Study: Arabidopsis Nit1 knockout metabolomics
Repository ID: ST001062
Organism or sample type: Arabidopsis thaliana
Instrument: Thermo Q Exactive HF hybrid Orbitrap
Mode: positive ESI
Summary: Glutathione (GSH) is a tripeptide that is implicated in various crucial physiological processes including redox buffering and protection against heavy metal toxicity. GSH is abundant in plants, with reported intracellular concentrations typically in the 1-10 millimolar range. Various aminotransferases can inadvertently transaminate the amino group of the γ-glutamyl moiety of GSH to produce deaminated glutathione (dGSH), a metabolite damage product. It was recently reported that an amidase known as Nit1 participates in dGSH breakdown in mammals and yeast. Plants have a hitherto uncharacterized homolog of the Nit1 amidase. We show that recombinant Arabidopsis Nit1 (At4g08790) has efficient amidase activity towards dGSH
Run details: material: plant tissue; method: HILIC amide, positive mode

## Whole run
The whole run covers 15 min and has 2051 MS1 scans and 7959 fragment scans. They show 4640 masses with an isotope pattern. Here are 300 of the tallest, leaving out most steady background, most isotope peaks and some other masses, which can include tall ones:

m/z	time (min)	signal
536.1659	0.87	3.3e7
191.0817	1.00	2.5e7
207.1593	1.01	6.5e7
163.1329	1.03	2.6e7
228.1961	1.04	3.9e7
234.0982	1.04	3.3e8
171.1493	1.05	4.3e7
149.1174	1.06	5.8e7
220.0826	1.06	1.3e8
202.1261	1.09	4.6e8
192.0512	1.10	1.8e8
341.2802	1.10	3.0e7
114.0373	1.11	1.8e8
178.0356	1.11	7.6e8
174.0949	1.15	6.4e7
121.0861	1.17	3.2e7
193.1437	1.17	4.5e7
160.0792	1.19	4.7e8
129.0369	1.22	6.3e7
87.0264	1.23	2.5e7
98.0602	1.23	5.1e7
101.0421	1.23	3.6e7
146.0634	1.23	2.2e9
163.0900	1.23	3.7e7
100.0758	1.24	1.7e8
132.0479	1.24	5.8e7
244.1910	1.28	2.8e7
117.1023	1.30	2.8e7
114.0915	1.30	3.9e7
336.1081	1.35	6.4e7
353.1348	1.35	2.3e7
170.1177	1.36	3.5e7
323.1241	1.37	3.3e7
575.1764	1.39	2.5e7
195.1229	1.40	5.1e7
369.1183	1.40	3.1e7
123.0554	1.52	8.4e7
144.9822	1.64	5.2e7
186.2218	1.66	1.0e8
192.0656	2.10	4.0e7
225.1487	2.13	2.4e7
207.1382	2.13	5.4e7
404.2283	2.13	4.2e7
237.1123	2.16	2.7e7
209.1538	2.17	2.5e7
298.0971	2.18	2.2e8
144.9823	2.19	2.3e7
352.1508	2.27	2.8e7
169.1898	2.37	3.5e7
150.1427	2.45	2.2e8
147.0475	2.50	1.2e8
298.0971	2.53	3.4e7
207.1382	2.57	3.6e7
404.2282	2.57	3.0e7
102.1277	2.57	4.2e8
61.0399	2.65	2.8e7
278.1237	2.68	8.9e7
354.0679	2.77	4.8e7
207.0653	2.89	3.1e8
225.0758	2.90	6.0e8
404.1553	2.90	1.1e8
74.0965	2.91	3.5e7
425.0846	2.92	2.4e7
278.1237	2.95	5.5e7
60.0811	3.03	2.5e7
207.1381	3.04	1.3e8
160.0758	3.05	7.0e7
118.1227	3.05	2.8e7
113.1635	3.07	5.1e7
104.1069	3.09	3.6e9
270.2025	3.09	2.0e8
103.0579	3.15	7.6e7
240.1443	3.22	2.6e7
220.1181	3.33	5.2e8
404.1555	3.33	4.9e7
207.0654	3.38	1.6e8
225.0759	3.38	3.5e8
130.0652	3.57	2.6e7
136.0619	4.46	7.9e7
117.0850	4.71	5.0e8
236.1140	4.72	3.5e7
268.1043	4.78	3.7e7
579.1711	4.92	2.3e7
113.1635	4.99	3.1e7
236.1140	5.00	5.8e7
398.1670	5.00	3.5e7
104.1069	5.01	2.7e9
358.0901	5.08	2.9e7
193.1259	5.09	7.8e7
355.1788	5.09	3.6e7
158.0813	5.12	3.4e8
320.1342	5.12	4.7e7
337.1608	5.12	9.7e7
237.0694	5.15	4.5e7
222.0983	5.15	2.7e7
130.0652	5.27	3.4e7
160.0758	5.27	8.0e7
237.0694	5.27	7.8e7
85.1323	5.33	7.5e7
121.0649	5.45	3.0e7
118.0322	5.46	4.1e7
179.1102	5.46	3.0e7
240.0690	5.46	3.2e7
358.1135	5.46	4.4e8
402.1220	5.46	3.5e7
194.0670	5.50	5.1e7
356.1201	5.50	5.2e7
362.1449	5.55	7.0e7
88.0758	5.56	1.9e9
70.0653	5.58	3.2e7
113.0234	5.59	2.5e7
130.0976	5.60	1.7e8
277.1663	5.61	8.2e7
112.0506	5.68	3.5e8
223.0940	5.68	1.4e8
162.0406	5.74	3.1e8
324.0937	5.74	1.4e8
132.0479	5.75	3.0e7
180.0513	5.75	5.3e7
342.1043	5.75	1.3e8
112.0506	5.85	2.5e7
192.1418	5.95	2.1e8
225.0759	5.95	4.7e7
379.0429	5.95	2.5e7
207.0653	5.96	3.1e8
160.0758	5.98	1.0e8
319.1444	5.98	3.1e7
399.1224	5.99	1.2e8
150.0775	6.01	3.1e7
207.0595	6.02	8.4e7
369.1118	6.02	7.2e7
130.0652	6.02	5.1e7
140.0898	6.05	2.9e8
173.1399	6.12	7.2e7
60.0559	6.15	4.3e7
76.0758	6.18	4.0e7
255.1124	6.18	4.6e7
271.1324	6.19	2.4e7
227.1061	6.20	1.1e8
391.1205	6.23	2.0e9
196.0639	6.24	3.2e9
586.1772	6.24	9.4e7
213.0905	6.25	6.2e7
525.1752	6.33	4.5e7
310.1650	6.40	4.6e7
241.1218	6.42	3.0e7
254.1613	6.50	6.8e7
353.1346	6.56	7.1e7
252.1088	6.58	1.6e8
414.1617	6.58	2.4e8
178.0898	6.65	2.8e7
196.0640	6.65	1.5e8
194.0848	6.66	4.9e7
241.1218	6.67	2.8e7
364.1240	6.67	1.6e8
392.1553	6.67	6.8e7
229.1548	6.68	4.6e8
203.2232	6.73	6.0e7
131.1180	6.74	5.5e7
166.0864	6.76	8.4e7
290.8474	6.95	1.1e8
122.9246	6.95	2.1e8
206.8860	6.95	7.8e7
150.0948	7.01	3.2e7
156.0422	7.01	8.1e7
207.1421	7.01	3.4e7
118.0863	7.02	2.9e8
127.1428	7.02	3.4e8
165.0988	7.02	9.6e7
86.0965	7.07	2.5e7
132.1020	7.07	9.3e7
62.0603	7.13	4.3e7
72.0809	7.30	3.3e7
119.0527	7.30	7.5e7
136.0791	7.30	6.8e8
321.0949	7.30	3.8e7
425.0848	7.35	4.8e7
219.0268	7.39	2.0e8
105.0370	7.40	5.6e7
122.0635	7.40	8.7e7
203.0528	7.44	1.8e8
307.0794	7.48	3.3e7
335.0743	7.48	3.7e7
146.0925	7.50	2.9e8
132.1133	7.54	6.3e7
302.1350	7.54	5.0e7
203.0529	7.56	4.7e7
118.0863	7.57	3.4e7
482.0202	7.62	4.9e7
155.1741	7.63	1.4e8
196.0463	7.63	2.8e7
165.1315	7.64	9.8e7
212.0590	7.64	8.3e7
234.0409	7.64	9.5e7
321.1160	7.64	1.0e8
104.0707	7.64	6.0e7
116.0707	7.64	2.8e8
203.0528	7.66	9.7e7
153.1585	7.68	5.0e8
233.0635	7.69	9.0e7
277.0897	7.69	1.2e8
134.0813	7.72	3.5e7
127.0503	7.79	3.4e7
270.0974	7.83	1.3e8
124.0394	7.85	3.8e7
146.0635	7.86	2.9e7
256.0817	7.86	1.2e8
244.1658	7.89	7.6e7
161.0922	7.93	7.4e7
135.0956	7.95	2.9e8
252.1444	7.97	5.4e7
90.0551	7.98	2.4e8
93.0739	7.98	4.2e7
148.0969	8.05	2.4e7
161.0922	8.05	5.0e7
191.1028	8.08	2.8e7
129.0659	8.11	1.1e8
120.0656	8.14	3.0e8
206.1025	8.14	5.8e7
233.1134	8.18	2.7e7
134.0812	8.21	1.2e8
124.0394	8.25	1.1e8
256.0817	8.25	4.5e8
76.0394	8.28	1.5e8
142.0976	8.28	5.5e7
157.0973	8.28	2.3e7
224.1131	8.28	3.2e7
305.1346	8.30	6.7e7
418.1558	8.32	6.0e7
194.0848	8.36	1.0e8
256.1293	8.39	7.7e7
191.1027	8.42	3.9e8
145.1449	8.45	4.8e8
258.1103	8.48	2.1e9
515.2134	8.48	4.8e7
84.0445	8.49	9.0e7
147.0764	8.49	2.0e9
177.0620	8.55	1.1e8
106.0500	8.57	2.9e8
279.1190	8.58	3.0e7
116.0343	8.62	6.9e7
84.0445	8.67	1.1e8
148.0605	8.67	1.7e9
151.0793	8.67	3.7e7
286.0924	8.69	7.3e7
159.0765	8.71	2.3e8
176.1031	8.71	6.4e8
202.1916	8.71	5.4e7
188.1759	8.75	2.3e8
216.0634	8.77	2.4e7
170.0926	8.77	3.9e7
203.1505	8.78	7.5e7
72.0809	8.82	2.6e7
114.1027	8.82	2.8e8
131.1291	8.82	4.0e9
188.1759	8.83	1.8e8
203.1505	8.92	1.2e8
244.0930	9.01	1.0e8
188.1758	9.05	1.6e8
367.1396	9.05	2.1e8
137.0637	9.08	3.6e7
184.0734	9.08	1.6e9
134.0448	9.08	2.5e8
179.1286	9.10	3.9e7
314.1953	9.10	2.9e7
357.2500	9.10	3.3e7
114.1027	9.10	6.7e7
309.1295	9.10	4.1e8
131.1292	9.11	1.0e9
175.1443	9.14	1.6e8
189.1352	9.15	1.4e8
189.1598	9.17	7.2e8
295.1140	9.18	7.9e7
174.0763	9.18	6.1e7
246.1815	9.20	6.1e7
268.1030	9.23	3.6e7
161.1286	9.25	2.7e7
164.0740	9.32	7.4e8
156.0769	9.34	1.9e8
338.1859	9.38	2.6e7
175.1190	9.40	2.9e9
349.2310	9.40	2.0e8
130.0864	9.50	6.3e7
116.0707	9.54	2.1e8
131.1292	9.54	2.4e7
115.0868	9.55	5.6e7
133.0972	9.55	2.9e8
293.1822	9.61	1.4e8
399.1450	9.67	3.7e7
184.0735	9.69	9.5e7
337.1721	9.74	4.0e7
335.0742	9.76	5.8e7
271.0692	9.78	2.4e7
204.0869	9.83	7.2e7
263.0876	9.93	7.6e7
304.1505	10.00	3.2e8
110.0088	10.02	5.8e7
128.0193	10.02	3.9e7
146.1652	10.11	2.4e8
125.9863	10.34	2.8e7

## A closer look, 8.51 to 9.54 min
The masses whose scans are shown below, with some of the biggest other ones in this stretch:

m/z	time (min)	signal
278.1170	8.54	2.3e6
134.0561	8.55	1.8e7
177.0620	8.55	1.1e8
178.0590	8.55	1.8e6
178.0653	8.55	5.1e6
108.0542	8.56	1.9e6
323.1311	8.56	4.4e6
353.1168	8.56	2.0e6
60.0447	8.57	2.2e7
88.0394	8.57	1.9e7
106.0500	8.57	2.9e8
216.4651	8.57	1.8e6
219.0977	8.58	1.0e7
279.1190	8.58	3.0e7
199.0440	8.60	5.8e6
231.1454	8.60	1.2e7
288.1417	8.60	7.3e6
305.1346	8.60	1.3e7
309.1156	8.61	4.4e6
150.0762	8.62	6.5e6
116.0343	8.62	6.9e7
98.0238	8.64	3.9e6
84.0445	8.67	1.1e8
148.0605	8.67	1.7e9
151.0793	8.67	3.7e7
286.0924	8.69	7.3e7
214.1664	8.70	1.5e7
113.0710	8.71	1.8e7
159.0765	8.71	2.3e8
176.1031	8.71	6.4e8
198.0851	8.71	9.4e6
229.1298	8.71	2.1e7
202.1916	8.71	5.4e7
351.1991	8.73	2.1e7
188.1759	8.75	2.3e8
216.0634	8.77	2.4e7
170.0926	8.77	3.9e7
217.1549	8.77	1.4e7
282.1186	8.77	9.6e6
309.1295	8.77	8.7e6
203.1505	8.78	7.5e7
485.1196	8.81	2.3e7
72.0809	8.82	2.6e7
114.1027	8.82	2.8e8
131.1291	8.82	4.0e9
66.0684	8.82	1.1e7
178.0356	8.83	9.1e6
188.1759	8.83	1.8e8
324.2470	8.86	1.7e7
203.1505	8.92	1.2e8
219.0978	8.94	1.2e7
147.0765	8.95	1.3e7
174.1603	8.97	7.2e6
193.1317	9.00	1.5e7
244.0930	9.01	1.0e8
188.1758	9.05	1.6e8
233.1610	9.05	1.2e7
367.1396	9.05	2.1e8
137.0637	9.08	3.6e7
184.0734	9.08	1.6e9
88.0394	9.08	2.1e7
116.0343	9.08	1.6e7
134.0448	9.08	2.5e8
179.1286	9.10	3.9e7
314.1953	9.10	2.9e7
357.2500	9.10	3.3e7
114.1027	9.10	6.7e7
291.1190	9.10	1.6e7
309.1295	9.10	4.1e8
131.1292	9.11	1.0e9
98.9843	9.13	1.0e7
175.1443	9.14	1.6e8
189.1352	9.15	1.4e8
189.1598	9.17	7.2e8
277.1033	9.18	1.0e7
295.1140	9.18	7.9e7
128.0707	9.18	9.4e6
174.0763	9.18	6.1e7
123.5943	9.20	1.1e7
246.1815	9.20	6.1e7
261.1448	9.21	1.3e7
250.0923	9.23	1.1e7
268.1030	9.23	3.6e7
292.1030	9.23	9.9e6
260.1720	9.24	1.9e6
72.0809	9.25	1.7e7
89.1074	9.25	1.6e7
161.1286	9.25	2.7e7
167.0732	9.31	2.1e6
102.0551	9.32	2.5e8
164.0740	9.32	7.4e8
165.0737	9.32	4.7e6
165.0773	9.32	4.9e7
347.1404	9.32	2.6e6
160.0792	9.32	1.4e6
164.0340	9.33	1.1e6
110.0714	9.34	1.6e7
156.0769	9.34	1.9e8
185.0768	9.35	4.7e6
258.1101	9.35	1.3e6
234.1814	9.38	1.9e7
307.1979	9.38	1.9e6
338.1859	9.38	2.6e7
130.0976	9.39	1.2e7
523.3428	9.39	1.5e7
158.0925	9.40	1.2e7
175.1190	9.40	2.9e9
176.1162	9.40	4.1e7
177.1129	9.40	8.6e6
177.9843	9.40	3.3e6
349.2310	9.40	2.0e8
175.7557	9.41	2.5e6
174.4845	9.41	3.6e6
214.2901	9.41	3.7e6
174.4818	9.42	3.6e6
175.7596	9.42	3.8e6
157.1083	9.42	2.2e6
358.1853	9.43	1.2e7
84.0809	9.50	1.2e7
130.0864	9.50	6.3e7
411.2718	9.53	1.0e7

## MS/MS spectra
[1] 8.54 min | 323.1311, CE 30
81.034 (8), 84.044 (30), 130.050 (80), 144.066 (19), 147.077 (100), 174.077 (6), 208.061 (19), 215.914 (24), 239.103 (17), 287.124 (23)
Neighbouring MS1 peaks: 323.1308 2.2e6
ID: Small ions: 147.077 C5H11N2O3+, 144.066 C6H10NO3+, 130.050 C5H8NO3+, 84.044 C4H6NO+, 81.034 C5H5O+. Formula: undetermined. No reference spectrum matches.

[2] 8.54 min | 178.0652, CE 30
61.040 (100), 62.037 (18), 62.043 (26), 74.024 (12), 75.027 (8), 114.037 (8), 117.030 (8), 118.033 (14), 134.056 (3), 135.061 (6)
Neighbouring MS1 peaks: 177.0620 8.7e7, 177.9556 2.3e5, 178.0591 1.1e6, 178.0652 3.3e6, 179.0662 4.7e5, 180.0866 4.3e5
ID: Likely Allantoic acid, NC(=O)NC(NC(N)=O)C(=O)O (C4H8N4O4, [M+H]+). Estimated probability 0.84. Likely class: Carboxylic acids and derivatives. What was isolated is the M+1 isotope of that ion.

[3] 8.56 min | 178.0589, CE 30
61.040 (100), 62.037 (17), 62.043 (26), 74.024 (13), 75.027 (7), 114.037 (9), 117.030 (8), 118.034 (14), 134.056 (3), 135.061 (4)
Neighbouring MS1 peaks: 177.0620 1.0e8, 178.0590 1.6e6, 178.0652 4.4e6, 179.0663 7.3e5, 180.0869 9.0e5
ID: Likely histidine, NC(Cc1c[nH]cn1)C(=O)O (C6H9N3O2, [M+Na]+). Estimated probability 0.82. Likely class: Carboxylic acids and derivatives. Another ion of the same compound would help confirm this. The spectrum may be mixed.
Peaks: 74.024 C2H4NO2+

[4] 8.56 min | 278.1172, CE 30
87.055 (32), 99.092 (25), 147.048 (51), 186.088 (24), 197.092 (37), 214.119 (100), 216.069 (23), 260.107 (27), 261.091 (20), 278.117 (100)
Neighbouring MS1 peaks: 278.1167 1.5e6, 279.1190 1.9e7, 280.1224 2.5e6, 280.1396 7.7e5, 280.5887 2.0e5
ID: Losses from the precursor: NH3 to 261.091, H2O to 260.107. Small ions: 99.092 C5H11N2+, 87.055 C3H7N2O+. Formula: undetermined. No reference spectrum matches.

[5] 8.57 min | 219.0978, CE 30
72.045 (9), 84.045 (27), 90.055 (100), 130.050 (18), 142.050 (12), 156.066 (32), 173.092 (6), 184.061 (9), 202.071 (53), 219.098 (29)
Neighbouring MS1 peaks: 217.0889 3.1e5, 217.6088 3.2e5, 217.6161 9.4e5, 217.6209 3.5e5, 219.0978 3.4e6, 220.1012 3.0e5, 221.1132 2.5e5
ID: Likely gamma-glutamyl-beta-alanine, NC(CCC(=O)NCCC(=O)O)C(=O)O (C8H14N2O5, [M+H]+). Estimated probability 0.78. Likely class: Carboxylic acids and derivatives.
Peaks: 72.045 C3H6NO+; 84.045 C4H6NO+; 90.055 C3H8NO2+; 130.050 C5H8NO3+ loss of C3H7NO2; 142.050 C6H8NO3+ loss of C2H7NO2; 156.066 C7H10NO3+ loss of CH5NO2; 173.092 C7H13N2O3+ loss of CH2O2; 184.061 C8H10NO4+ loss of H2O + NH3; 202.071 C8H12NO5+ loss of NH3; 219.098 C8H15N2O5+ (precursor)
Structure candidates for C8H14N2O5 [M+H]+, most likely first: gamma-glutamyl-beta-alanine, NC(CCC(=O)NCCC(=O)O)C(=O)O 0.78; CC(NC(=O)CCC(N)C(=O)O)C(=O)O 0.04; not listed 0.18

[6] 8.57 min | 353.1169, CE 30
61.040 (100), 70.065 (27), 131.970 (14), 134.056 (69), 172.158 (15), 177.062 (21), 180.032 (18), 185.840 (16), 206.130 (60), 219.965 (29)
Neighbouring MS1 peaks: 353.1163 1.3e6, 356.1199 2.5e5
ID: Likely Allantoic acid, NC(=O)NC(NC(N)=O)C(=O)O (C4H8N4O4, [2M+H]+). Estimated probability 0.82. Likely class: Carboxylic acids and derivatives. Another ion of the same compound would help confirm this.
Peaks: 134.056 C3H8N3O3+; 177.062 C4H9N4O4+

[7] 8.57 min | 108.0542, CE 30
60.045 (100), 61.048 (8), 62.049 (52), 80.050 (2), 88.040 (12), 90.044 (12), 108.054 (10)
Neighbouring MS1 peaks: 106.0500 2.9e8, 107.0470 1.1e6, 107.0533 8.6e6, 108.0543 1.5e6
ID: Losses from the precursor: H2O to 90.044, CH2O2 to 62.049. Small ions: 60.045 C2H6NO+. Formula: undetermined. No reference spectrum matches.

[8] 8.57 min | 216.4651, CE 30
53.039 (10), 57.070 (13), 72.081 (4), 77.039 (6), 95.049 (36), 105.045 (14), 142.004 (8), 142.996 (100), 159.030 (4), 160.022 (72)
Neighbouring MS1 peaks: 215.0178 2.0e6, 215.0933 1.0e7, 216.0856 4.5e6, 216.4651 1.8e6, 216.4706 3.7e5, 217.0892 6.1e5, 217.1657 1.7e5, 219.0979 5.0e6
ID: Formula: undetermined. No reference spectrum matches. The spectrum may be mixed.

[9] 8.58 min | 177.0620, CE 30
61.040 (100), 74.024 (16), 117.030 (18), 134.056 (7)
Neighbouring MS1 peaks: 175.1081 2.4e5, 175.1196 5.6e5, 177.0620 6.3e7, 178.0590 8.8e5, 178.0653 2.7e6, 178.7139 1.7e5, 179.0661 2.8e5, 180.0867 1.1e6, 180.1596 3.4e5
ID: Appears at about the same time as scan 6, and the two masses fit one molecule, C4H8N4O4, as [2M+H]+ there and [M+H]+ here. [M+H]+ of C4H8N4O4: Allantoic acid, NC(=O)NC(NC(N)=O)C(=O)O. Estimated probability 0.90. Likely class: Carboxylic acids and derivatives.
Peaks: 74.024 C2H4NO2+; 117.030 C3H5N2O3+ loss of CH4N2O; 134.056 C3H8N3O3+ loss of HNCO
Structure candidates for C4H8N4O4 [M+H]+, most likely first: Allantoic acid, NC(=O)NC(NC(N)=O)C(=O)O 0.90; not listed 0.10

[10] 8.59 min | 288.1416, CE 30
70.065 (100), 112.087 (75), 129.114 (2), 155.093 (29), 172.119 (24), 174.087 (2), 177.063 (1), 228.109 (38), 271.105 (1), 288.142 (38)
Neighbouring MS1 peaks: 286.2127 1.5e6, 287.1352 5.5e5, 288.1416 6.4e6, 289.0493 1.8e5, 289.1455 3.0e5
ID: Small ions: 172.119 C6H14N5O+, 155.093 C6H11N4O+, 112.087 C5H10N3+, 70.065 C4H8N+. Formula: undetermined. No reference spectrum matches.

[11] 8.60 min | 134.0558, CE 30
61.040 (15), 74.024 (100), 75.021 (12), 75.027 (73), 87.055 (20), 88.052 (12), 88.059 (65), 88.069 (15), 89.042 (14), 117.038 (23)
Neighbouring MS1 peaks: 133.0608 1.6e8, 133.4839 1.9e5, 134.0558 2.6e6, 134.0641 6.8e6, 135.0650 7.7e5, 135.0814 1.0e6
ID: The ion is C3H8N3O3+. A better scan would help confirm this. Some main peaks are unassigned, so the spectrum may be mixed. The spectrum may be mixed.

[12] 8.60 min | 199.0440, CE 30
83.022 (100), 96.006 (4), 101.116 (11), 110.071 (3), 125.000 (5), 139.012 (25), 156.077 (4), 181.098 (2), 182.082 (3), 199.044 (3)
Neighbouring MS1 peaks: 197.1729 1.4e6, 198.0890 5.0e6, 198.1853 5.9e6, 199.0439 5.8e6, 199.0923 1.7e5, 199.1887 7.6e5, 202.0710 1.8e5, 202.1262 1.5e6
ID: Likely Allantoic acid, NC(=O)NC(NC(N)=O)C(=O)O (C4H8N4O4, [M+Na]+). Estimated probability 0.87. Likely class: Carboxylic acids and derivatives.
Peaks: 96.006 C2H3NNaO2+; 139.012 C3H4N2NaO3+ loss of CH4N2O; 199.044 C4H8N4NaO4+ (precursor)
Structure candidates for C4H8N4O4 [M+Na]+, most likely first: Allantoic acid, NC(=O)NC(NC(N)=O)C(=O)O 0.87; not listed 0.13

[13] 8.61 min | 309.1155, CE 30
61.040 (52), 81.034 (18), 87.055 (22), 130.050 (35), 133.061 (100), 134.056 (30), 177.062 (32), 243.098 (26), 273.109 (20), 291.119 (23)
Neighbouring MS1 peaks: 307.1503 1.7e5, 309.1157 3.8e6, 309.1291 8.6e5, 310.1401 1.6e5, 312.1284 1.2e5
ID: Small ions: 130.050 C5H8NO3+, 87.055 C3H7N2O+, 81.034 C5H5O+. Formula: undetermined. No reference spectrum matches.

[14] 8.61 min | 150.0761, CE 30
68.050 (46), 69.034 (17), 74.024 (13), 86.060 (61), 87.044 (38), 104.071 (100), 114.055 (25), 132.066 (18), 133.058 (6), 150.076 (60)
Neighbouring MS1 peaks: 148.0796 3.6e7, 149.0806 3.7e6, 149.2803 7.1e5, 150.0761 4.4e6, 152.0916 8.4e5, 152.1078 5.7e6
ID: [M+H]+ of C5H11NO4; best candidate, uncertain: NC(CC(O)CO)C(=O)O. Estimated probability 0.66. Likely class: Carboxylic acids and derivatives.
Peaks: 68.050 C4H6N+; 69.034 C4H5O+; 74.024 C2H4NO2+ loss of C3H8O2; 86.060 C4H8NO+ loss of CH2O2 + H2O; 87.044 C4H7O2+ loss of CH5NO2; 104.071 C4H10NO2+ loss of CH2O2; 114.055 C5H8NO2+ loss of 2 H2O; 132.066 C5H10NO3+ loss of H2O; 150.076 C5H12NO4+ (precursor)
Structure candidates for C5H11NO4 [M+H]+, most likely first: NC(CC(O)CO)C(=O)O 0.66; 2-amino-4,4-dihydroxy-3-methylbutanoic acid, CC(C(O)O)C(N)C(=O)O 0.06; not listed 0.28

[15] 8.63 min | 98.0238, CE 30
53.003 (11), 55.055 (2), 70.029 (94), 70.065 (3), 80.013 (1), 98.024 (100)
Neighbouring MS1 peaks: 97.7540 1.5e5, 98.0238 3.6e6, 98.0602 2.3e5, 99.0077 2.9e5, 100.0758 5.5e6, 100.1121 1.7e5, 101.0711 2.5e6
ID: Ion C4H4NO2+, likely [M+H]+ of C4H3NO2; structure open. Estimated probability 0.87.
Peaks: 53.003 C3HO+ loss of CH3NO; 70.029 C3H4NO+ loss of CO; 98.024 C4H4NO2+ (precursor)
Structure candidates for C4H3NO2 [M+H]+, most likely first: Maleimide, O=C1C=CC(=O)N1 0.39; 5-iminofuran-2-one, N=C1C=CC(=O)O1 0.09; 3-iminocyclobutane-1,2-dione, N=C1CC(=O)C1=O 0.07; 1H-pyrrole-2,3-dione, O=C1C=CNC1=O 0.06; 3-iminofuran-2-one, N=C1C=COC1=O 0.03; not listed 0.36

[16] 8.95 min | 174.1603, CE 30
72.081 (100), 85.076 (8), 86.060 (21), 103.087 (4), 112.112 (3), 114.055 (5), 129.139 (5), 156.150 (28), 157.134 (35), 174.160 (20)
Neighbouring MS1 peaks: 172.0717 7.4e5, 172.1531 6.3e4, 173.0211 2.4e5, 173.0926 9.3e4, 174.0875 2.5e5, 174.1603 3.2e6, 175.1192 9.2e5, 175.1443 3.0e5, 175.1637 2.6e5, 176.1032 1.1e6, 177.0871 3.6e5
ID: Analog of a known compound (CCCC(=O)NCCCCNCCCN); mass difference -42.0470, -C3H6. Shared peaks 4, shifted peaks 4. That gives C8H19N3O ([M+H]+). The link is tentative.
Peaks: 72.081 C4H10N+; 86.060 C4H8NO+ loss of C4H12N2; 103.087 C4H11N2O+ loss of C4H9N; 112.112 C7H14N+ loss of CH6N2O; 129.139 C7H17N2+ loss of CH3NO; 157.134 C8H17N2O+ loss of NH3; 174.160 C8H20N3O+ (precursor)

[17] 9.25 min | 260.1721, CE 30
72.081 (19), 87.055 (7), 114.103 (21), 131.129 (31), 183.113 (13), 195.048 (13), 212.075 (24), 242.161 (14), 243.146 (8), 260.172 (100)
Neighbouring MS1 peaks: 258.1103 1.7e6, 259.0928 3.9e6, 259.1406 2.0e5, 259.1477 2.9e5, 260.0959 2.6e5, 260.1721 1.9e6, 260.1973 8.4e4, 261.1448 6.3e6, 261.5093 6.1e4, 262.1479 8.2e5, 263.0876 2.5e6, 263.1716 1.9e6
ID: Ion C10H22N5O3+, likely [M+H]+ of C10H21N5O3; structure open. Estimated probability 1.00. Likely class: Carboxylic acids and derivatives.
Peaks: 72.081 C4H10N+; 87.055 C3H7N2O+; 114.103 C5H12N3+; 131.129 C5H15N4+; 183.113 C9H15N2O2+ loss of CH7N3O; 242.161 C10H20N5O2+ loss of H2O; 243.146 C10H19N4O3+ loss of NH3; 260.172 C10H22N5O3+ (precursor)
Structure candidates for C10H21N5O3 [M+H]+, most likely first: N=C(N)NCCCCNC(=O)CCC(N)C(=O)O (in silico) 0.22; not listed 0.78

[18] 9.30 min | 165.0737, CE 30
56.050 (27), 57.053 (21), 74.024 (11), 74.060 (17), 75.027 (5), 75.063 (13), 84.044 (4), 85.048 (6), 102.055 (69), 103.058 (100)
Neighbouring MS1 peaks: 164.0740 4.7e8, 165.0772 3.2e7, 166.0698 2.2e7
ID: Small ions: 74.060 C3H8NO+, 56.050 C3H6N+. Formula: undetermined. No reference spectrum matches. The spectrum may be mixed.

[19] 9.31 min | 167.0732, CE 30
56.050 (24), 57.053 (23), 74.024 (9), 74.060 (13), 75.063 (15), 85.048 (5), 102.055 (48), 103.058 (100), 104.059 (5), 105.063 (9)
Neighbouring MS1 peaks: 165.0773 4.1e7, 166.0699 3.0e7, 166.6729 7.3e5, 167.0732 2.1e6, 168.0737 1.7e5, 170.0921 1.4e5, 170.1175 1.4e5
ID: Formula: undetermined. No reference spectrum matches.

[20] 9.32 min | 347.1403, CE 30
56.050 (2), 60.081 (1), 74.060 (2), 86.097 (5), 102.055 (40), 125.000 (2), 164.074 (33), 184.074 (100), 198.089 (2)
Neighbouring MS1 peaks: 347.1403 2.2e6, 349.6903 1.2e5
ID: Small ions: 102.055 C4H8NO2+, 86.097 C5H12N+. Formula: undetermined. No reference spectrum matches.

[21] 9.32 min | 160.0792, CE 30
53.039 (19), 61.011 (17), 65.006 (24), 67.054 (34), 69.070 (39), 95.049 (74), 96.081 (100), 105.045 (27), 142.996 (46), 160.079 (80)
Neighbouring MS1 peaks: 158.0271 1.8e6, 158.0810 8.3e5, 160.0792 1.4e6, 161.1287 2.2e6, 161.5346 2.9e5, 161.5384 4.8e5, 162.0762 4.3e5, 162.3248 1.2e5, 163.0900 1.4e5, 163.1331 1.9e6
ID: [M+H]+ of C7H13NOS; best candidate, uncertain: 6-methylsulfinylhexanenitrile, C[S+]([O-])CCCCCC#N. Estimated probability 0.52.
Peaks: 53.039 C4H5+; 61.011 C2H5S+ loss of C5H9NO; 65.006 CH5OS+ loss of C6H9N; 67.054 C5H7+ loss of C2H7NOS; 69.070 C5H9+ loss of C2H5NOS; 95.049 C6H7O+; 96.081 C6H10N+ loss of CH4OS; 160.079 C7H14NOS+ (precursor)
Structure candidates for C7H13NOS [M+H]+, most likely first: 6-methylsulfinylhexanenitrile, C[S+]([O-])CCCCCC#N 0.52; 6-(methylthio)hexanenitrile oxide, CSCCCCCC#[N+][O-] 0.07; not listed 0.41

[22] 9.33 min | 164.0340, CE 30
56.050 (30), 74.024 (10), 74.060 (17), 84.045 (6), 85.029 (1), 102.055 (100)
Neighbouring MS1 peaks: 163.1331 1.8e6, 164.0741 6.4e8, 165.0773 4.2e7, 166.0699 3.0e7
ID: Small ions: 102.055 C4H8NO2+, 84.045 C4H6NO+, 56.050 C3H6N+. Formula: undetermined. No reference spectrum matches. The spectrum may be mixed.

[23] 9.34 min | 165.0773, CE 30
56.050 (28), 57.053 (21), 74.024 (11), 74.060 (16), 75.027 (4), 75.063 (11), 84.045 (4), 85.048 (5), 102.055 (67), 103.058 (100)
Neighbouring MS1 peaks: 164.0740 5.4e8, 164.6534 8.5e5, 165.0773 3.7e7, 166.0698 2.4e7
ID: Small ions: 102.055 C4H8NO2+, 74.060 C3H8NO+, 56.050 C3H6N+. Formula: undetermined. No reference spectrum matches.

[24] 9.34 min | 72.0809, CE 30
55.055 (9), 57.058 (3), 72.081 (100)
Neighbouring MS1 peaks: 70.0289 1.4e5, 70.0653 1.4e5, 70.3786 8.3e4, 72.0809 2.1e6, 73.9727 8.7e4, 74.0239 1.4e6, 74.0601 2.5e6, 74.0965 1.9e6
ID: The ion is C4H10N+. May be an in-source fragment. Estimated probability 1.00.
Peaks: 55.055 C4H7+ loss of NH3; 72.081 C4H10N+ (precursor)

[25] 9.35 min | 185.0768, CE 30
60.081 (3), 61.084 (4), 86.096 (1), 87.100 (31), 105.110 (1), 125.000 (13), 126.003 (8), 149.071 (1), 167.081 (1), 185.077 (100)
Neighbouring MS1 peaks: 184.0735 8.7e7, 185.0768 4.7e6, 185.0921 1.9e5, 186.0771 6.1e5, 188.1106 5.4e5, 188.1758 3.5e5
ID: The ion is C5H15NO4P+. What was isolated is the M+1 isotope of that ion.

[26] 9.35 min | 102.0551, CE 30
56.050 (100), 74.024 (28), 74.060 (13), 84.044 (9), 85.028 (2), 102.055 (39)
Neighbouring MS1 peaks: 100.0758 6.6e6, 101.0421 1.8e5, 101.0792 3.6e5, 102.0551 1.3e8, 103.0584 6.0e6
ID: The ion is C4H8NO2+. Estimated probability 1.00. Likely class: Carboxylic acids and derivatives.
Peaks: 56.050 C3H6N+ loss of CH2O2; 74.024 C2H4NO2+ loss of C2H4; 74.060 C3H8NO+ loss of CO; 84.044 C4H6NO+ loss of H2O; 102.055 C4H8NO2+ (precursor)

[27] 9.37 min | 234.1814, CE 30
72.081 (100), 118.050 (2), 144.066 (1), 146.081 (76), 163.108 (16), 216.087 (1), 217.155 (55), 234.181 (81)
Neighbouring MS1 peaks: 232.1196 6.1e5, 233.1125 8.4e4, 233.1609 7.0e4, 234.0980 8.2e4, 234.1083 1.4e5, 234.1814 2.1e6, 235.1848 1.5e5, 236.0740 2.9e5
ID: Ion C10H24N3O3+, likely [M+H]+ of C10H23N3O3; structure open. Estimated probability 0.99.
Peaks: 72.081 C4H10N+; 146.081 C6H12NO3+ loss of C4H12N2; 163.108 C6H15N2O3+ loss of C4H9N; 217.155 C10H21N2O3+ loss of NH3; 234.181 C10H24N3O3+ (precursor)
Structure candidates for C10H23N3O3 [M+H]+, most likely first: NCCCCNCCCNC(=O)C(O)CO (in silico) 0.17; NCCCNCCCCNC(=O)C(O)CO (in silico) 0.05; not listed 0.78

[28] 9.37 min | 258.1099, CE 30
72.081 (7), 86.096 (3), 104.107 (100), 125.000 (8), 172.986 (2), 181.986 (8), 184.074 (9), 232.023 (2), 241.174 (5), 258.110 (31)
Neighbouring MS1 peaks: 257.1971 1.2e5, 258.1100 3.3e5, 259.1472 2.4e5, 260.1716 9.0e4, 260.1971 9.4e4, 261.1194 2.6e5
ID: Glycero-3-phosphocholine, C8H20NO6P, [M+H]+, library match (level 2). SMILES C[N+](C)(C)CCOP(=O)([O-])OCC(O)CO. Class: Lipids and lipid-like molecules / Glycerophospholipids.
Peaks: 86.096 C5H12N+; 104.107 C5H14NO+; 125.000 C2H6O4P+; 184.074 C5H15NO4P+ loss of C3H6O2; 258.110 C8H21NO6P+ (precursor)

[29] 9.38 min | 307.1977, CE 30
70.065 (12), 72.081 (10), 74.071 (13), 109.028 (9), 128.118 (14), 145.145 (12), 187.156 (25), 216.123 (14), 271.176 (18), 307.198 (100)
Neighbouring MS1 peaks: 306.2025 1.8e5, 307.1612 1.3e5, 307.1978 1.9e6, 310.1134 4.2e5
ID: Ion C12H27N4O5+, likely [M+H]+ of C12H26N4O5; structure open. Estimated probability 0.90.
Peaks: 70.065 C4H8N+; 72.081 C4H10N+; 109.028 C6H5O2+; 128.118 C6H14N3+; 145.145 C6H17N4+; 187.156 C8H19N4O+; 216.123 C10H18NO4+ loss of C2H9N3O; 271.176 C12H23N4O3+ loss of 2 H2O; 307.198 C12H27N4O5+ (precursor)

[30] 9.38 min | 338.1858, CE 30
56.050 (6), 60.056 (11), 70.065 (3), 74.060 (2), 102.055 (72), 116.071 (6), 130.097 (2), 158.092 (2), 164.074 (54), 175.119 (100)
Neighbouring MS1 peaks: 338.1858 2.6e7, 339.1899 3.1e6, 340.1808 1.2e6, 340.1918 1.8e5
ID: C12H28N5O4S+ fits the precursor's mass; [M+H]+ of C12H27N5O4S. Structure not assigned.
Peaks: 56.050 C3H6N+; 102.055 C4H8NO2+; 116.071 C5H10NO2+; 164.074 C6H14NO2S+; 175.119 C6H15N4O2+

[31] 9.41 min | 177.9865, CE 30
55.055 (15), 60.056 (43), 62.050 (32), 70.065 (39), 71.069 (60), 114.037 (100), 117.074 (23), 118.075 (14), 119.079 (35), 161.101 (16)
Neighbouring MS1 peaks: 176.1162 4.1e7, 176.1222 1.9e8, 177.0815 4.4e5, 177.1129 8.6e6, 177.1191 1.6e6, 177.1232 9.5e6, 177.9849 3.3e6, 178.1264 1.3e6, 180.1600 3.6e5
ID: Formula: undetermined. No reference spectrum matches.

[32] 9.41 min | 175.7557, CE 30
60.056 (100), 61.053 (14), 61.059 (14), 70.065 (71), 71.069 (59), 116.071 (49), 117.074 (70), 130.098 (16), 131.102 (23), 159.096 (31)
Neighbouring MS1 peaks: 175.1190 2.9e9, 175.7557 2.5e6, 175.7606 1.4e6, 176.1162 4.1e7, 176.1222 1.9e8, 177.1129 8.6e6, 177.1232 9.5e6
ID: Formula: undetermined. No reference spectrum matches. The spectrum may be mixed.

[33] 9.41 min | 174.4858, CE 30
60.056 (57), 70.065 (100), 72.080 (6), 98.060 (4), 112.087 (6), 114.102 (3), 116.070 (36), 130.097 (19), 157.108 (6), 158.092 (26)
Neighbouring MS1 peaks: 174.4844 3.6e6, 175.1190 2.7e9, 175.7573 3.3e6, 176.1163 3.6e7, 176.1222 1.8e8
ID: Formula: undetermined. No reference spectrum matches.

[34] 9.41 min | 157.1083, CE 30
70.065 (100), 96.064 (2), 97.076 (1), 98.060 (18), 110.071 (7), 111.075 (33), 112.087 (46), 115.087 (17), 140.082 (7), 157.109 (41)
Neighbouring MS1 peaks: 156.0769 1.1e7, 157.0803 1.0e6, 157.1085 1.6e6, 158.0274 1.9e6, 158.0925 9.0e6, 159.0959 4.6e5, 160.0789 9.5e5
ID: The ion is C6H13N4O+. Estimated probability 1.00. Likely class: Carboxylic acids and derivatives.
Peaks: 70.065 C4H8N+ loss of C2H5N3O; 98.060 C5H8NO+ loss of CH5N3; 110.071 C5H8N3+ loss of CH5NO; 112.087 C5H10N3+ loss of CH3NO; 115.087 C5H11N2O+ loss of CH2N2; 140.082 C6H10N3O+ loss of NH3; 157.109 C6H13N4O+ (precursor)

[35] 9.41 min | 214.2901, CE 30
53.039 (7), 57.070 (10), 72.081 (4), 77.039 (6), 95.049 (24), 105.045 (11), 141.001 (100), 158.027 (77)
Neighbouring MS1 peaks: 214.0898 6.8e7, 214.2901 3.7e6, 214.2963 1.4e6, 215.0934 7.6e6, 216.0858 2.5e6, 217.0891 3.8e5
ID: Formula: undetermined. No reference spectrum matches. The spectrum may be mixed.

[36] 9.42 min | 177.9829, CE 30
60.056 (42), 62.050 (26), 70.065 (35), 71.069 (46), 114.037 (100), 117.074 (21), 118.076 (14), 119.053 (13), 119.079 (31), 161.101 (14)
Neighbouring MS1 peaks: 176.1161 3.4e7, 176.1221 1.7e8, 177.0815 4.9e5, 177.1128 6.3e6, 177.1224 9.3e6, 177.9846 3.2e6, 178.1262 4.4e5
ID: Formula: undetermined. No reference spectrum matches.

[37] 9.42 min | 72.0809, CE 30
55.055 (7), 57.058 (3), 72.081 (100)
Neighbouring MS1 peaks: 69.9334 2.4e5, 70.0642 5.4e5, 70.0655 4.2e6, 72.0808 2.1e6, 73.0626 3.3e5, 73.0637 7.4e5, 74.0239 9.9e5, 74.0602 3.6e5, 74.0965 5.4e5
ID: The ion is C4H10N+. May be an in-source fragment. Estimated probability 1.00.
Peaks: 55.055 C4H7+ loss of NH3; 72.081 C4H10N+ (precursor)

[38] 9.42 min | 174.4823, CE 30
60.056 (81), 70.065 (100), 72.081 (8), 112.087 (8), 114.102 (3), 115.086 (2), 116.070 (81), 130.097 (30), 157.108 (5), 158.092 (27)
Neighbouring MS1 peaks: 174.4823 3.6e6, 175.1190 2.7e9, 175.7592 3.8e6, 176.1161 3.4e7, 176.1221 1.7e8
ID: Formula: undetermined. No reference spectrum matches.

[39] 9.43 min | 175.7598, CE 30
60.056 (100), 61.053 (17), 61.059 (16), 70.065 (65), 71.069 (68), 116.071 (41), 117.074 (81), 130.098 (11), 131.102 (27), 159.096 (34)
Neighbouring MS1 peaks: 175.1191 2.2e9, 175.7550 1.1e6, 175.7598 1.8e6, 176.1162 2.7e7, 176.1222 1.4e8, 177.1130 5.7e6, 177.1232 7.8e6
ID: Formula: undetermined. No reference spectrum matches. The spectrum may be mixed.

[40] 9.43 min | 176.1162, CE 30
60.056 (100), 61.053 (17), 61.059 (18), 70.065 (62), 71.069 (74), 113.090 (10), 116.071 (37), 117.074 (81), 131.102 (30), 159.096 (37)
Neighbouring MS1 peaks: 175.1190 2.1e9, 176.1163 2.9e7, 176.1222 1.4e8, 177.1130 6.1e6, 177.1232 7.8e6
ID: Small ions: 116.071 C5H10NO2+, 70.065 C4H8N+. Formula: undetermined. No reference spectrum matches. The spectrum may be mixed.

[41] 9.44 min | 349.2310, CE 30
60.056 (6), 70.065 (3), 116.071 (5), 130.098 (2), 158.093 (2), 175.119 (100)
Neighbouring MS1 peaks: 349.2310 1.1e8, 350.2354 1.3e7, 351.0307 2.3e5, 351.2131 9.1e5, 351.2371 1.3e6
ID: The ion is C12H29N8O4+. Estimated probability 0.99. Likely class: Carboxylic acids and derivatives.
Peaks: 116.071 C5H10NO2+; 175.119 C6H15N4O2+

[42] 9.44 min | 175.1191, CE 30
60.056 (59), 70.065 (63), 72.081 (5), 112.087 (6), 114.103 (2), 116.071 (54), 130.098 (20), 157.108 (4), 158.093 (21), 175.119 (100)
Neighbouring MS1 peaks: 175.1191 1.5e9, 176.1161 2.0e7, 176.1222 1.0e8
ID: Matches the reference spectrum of Arginine. Formula C6H14N4O2, ion [M+H]+, structure NC(N)=NCCCC(N)C(=O)O. Regioisomers cannot be ruled out by MS2. Belongs to Carboxylic acids and derivatives.
Peaks: 70.065 C4H8N+; 72.081 C4H10N+; 112.087 C5H10N3+ loss of CH5NO2; 114.103 C5H12N3+ loss of CH3NO2; 116.071 C5H10NO2+ from *CCCC(N)C(=O)O; 130.098 C5H12N3O+ loss of CH3NO; 157.108 C6H13N4O+ loss of H2O; 158.093 C6H12N3O2+ loss of NH3; 175.119 C6H15N4O2+ (precursor)

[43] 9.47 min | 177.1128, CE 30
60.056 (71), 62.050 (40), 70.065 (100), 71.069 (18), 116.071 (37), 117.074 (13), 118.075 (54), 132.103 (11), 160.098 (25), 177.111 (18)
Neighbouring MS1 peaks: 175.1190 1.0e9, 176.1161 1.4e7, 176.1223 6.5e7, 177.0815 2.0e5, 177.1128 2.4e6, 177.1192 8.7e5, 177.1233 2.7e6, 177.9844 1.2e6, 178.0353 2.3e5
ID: Small ions: 116.071 C5H10NO2+, 70.065 C4H8N+. Formula: undetermined. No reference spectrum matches. The spectrum may be mixed.

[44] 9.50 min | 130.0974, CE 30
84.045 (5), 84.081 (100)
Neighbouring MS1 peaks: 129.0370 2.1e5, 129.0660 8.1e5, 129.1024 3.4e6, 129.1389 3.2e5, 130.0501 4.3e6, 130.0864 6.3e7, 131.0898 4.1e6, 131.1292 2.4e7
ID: Elutes with scan 42, whose fragments include this mass, so it may be a piece formed before the scan. From this scan alone: The ion is C5H12N3O+. May be an in-source fragment. The spectrum may be mixed.

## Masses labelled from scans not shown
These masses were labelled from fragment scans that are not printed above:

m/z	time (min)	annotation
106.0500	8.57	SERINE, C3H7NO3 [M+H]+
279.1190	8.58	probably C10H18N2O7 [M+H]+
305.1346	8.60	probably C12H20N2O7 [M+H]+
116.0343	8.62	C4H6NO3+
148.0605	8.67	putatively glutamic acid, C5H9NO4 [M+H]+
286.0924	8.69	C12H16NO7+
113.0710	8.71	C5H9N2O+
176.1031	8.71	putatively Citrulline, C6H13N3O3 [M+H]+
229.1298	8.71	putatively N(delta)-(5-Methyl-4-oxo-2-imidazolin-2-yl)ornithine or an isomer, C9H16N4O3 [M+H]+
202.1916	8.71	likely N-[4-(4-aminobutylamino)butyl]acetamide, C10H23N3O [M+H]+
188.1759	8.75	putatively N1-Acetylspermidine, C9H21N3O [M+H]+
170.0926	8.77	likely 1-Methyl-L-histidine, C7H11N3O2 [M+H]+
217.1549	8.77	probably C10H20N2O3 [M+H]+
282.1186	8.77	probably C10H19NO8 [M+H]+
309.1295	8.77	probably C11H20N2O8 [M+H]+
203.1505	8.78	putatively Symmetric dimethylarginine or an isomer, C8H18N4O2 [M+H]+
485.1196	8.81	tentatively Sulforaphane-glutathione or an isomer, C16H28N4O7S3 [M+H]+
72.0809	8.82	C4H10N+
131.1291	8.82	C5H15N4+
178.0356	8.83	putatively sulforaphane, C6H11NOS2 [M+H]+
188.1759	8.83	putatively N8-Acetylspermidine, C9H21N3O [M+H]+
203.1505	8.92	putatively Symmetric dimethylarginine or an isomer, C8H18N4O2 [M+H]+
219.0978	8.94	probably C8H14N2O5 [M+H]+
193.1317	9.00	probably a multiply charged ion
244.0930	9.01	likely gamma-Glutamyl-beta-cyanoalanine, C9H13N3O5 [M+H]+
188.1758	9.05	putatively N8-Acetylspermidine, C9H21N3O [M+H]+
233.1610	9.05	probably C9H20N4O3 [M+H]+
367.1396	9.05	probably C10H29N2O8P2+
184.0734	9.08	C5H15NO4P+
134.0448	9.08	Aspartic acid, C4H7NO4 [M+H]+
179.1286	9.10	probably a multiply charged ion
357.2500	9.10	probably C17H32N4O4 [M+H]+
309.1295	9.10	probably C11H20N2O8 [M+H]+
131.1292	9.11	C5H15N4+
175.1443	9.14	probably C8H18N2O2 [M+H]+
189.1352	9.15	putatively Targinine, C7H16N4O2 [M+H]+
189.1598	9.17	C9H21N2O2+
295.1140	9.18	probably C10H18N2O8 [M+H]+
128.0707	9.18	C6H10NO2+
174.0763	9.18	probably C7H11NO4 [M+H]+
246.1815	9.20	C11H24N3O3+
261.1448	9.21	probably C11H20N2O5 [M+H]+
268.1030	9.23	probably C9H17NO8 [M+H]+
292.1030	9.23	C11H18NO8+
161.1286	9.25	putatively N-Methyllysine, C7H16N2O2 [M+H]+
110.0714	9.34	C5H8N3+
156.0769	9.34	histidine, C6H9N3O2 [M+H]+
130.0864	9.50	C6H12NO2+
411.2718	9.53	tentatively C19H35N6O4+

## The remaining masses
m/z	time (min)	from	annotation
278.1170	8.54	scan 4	unknown
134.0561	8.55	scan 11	probably C3H8N3O3+ (the spectrum may be mixed)
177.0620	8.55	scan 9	Allantoic acid, C4H8N4O4 [M+H]+
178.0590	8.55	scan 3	likely histidine, C6H9N3O2 [M+Na]+ (the spectrum may be mixed)
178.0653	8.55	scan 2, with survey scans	probably an isotope peak of 177.0620
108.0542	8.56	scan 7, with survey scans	probably an isotope peak of 106.0500
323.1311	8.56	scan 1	unknown
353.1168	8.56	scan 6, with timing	probably [2M+H]+ of the molecule that gives 177.0620 (Allantoic acid)
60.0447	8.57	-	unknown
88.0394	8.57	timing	probably [M+H-H2O]+ of the molecule that gives 106.0500 (SERINE)
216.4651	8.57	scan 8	unknown
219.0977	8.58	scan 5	likely gamma-glutamyl-beta-alanine, C8H14N2O5 [M+H]+
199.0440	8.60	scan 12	likely Allantoic acid, C4H8N4O4 [M+Na]+
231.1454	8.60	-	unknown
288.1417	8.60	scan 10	unknown
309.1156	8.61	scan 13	unknown
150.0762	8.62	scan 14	tentatively NC(CC(O)CO)C(=O)O, C5H11NO4 [M+H]+
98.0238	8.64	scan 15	probably C4H3NO2 [M+H]+
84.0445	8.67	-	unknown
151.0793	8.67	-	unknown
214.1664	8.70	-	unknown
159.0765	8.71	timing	probably [M+H-NH3]+ of the molecule that gives 176.1031 (putatively Citrulline)
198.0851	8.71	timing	probably [M+Na]+ of the molecule that gives 176.1031 (putatively Citrulline)
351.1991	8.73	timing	probably [2M+H]+ of the molecule that gives 176.1031 (putatively Citrulline)
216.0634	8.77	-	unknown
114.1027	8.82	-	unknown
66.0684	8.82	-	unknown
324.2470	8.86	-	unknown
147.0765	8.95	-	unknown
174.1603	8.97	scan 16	probably C8H19N3O [M+H]+
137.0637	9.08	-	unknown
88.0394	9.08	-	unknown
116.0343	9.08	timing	probably [M+H-H2O]+ of the molecule that gives 134.0448 (Aspartic acid)
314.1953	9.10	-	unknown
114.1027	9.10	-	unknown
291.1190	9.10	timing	probably [M+H-H2O]+ of the molecule that gives 309.1295 (C11H20N2O8)
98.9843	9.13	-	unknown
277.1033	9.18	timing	probably [M+H-H2O]+ of the molecule that gives 295.1140 (C10H18N2O8)
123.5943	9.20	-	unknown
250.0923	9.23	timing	probably [M+H-H2O]+ of the molecule that gives 268.1030 (C9H17NO8)
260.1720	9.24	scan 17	probably C10H21N5O3 [M+H]+
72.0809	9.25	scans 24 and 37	C4H10N+
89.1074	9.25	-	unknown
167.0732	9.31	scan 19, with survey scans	probably an isotope peak of 164.0740
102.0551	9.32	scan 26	C4H8NO2+
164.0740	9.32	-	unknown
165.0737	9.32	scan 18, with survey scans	probably an isotope peak of 164.0740
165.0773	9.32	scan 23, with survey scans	probably an isotope peak of 164.0740
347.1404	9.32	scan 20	unknown
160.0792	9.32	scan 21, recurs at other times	tentatively 6-methylsulfinylhexanenitrile, C7H13NOS [M+H]+ (perhaps background, or a peak's tail)
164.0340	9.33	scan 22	unknown
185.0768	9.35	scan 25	perhaps an isotope peak of C5H15NO4P+
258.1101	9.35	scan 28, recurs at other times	putatively Glycero-3-phosphocholine, C8H20NO6P [M+H]+ (perhaps background, or a peak's tail)
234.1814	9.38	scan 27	probably C10H23N3O3 [M+H]+
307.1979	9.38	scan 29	probably C12H26N4O5 [M+H]+
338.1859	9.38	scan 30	probably C12H27N5O4S [M+H]+
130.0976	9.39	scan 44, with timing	C5H12N3O+, probably an in-source fragment of the molecule that gives 175.1190 (putatively Arginine)
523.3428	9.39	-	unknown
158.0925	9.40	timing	probably [M+H-NH3]+ of the molecule that gives 175.1190 (putatively Arginine)
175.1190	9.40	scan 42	putatively Arginine, C6H14N4O2 [M+H]+
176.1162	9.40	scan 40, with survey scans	probably an isotope peak of 175.1190
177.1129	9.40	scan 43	unknown
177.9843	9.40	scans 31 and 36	unknown
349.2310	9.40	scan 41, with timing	probably [2M+H]+ of the molecule that gives 175.1190 (putatively Arginine)
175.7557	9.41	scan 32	unknown
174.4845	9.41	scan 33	unknown
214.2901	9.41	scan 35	unknown
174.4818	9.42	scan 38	unknown
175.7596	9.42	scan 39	unknown
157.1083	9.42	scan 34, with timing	probably [M+H-H2O]+ of the molecule that gives 175.1190 (putatively Arginine)
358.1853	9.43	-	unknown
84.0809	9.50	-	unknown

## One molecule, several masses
- At 8.55 min, 2 masses probably come from one molecule, Allantoic acid (C4H8N4O4): 177.0620 [M+H]+ and 353.1168 [2M+H]+.
- At 8.57 min, 2 masses probably come from one molecule, SERINE (C3H7NO3): 106.0500 [M+H]+ and 88.0394 [M+H-H2O]+.
- At 8.71 min, 4 masses probably come from one molecule, putatively Citrulline (C6H13N3O3): 176.1031 [M+H]+, 198.0851 [M+Na]+, 351.1991 [2M+H]+ and 159.0765 [M+H-NH3]+.
- At 9.08 min, 2 masses probably come from one molecule, Aspartic acid (C4H7NO4): 134.0448 [M+H]+ and 116.0343 [M+H-H2O]+.
- At 9.10 min, 2 masses probably come from one molecule, C11H20N2O8: 309.1295 [M+H]+ and 291.1190 [M+H-H2O]+.
- At 9.18 min, 2 masses probably come from one molecule, C10H18N2O8: 295.1140 [M+H]+ and 277.1033 [M+H-H2O]+.
- At 9.23 min, 2 masses probably come from one molecule, C9H17NO8: 268.1030 [M+H]+ and 250.0923 [M+H-H2O]+.
- At 9.40 min, 5 masses probably come from one molecule, putatively Arginine (C6H14N4O2): 175.1190 [M+H]+, 157.1083 [M+H-H2O]+, 349.2310 [2M+H]+, 158.0925 [M+H-NH3]+ and 130.0976 fragment.